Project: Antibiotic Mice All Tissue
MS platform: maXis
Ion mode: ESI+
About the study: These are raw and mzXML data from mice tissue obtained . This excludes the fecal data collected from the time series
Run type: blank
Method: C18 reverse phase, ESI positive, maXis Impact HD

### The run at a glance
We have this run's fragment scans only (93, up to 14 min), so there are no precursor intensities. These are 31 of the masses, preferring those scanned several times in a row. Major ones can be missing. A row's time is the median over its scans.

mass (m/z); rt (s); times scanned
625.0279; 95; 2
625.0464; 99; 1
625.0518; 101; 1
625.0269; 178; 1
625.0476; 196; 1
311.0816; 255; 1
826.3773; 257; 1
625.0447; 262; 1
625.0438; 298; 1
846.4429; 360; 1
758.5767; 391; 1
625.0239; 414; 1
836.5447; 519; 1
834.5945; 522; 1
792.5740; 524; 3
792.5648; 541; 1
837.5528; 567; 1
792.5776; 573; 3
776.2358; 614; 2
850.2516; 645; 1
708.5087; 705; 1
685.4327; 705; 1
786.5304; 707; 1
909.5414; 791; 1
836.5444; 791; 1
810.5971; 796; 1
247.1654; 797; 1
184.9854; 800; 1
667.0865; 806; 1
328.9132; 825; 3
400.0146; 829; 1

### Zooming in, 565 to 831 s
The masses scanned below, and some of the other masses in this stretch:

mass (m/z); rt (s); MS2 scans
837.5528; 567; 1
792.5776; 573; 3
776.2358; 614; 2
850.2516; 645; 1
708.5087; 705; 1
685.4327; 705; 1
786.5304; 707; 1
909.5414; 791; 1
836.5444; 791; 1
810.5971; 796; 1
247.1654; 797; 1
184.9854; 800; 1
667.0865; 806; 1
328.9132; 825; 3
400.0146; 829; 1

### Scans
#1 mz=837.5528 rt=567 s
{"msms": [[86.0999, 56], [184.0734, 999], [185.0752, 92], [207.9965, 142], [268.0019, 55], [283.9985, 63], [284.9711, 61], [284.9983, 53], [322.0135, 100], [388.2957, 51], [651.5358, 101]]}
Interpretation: Tentatively the lipid PS 40:6 (C46H78NO10P, [M+H]+). What was isolated is the M+1 isotope of that ion. (p = 0.64)

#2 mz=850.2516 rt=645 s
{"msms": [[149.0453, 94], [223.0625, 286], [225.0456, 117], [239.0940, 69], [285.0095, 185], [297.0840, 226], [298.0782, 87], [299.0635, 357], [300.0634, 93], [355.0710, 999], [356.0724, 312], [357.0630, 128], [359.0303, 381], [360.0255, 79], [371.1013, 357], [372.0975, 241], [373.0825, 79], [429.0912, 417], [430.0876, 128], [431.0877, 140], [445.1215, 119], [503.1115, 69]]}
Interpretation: Likely siloxane background ion. (p = 0.95)

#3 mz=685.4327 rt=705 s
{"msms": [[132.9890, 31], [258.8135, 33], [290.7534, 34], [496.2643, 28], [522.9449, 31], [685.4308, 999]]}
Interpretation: Composition C42H63NaO4P+; not identified further. Another ion of the same compound would help confirm this.

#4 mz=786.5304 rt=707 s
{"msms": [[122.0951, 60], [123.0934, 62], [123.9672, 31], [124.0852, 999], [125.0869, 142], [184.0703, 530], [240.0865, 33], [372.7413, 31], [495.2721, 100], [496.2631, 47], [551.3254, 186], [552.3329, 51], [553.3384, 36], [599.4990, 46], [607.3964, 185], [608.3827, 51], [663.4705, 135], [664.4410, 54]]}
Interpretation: Best ion formula, uncertain: C42H77NO10P+. This scan alone may not settle the call. Much of the strong signal is not assigned to this ion.

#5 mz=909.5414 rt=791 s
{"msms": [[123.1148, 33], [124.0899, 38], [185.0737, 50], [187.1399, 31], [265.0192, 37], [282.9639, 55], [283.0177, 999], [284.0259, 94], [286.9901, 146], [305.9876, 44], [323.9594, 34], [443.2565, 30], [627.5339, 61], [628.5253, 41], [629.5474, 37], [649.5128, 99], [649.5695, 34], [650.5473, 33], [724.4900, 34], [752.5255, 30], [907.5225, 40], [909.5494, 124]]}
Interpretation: C47H83NaO13P+; most likely C47H83O13P as [M+Na]+. No structure assigned. (p = 0.87). Class: Glycerophospholipids.
Peak assignments: m/z 283.0177 C6H13NaO9P+; m/z 909.5494 C47H83NaO13P+ (precursor)

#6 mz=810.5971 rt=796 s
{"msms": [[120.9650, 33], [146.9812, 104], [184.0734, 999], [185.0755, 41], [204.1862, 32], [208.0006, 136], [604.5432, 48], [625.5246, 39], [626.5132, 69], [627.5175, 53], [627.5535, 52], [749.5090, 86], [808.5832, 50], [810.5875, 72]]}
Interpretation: C46H85NO8P+; most likely C46H84NO8P as [M+H]+. No structure assigned. This scan alone may not settle the call. (p = 0.76).
Peak assignments: m/z 184.0734 C5H15NO4P+; m/z 208.0006 C5H7NO6P+; m/z 604.5432 C35H75NO4P+

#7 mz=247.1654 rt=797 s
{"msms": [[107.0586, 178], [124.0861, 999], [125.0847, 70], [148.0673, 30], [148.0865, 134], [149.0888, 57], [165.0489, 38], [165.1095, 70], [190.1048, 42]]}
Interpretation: Best ion formula, uncertain: C12H19N6+. This scan alone may not settle the call. (p = 0.88).
Peak assignments: m/z 124.0861 C6H10N3+; m/z 148.0865 C8H10N3+ (loss of C4H9N3)

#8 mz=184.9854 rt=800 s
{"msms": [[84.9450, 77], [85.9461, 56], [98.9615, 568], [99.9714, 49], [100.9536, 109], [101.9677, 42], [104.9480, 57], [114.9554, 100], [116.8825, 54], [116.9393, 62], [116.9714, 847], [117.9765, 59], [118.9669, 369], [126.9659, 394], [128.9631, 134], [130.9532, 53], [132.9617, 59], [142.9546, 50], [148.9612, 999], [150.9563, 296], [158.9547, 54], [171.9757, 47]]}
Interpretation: Likely inorganic or metal-containing ion. (p = 0.80)

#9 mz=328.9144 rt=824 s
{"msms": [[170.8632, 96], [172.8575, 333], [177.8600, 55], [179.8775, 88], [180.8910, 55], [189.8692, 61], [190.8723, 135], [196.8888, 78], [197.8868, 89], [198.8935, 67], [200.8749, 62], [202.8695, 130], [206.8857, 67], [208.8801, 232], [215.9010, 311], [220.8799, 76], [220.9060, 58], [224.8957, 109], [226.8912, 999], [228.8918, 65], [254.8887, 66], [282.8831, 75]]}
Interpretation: Likely inorganic or metal-containing ion. (p = 0.80)

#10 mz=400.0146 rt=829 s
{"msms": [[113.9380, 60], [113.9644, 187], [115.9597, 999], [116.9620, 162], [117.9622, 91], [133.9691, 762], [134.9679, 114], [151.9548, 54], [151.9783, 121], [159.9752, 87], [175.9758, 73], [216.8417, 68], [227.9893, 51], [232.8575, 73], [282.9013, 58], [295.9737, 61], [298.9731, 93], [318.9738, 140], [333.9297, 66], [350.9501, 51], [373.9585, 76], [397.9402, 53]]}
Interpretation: Likely inorganic or metal-containing ion. This scan alone may not settle the call. (p = 0.76)

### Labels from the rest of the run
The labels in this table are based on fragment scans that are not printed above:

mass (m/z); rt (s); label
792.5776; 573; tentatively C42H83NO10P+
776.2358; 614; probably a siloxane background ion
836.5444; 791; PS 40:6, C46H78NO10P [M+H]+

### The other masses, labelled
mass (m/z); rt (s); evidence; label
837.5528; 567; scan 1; perhaps an isotope peak of C46H79NO10P+
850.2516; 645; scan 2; probably a siloxane background ion
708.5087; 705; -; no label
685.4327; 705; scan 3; probably C42H63NaO4P+
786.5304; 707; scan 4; tentatively C42H77NO10P+ (the spectrum may be mixed)
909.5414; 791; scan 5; probably C47H83O13P [M+Na]+
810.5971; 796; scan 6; probably C46H84NO8P [M+H]+
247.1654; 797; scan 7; tentatively C12H19N6+
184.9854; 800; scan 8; probably an inorganic or metal-containing ion
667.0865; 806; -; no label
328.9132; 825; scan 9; probably an inorganic or metal-containing ion
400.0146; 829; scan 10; probably an inorganic or metal-containing ion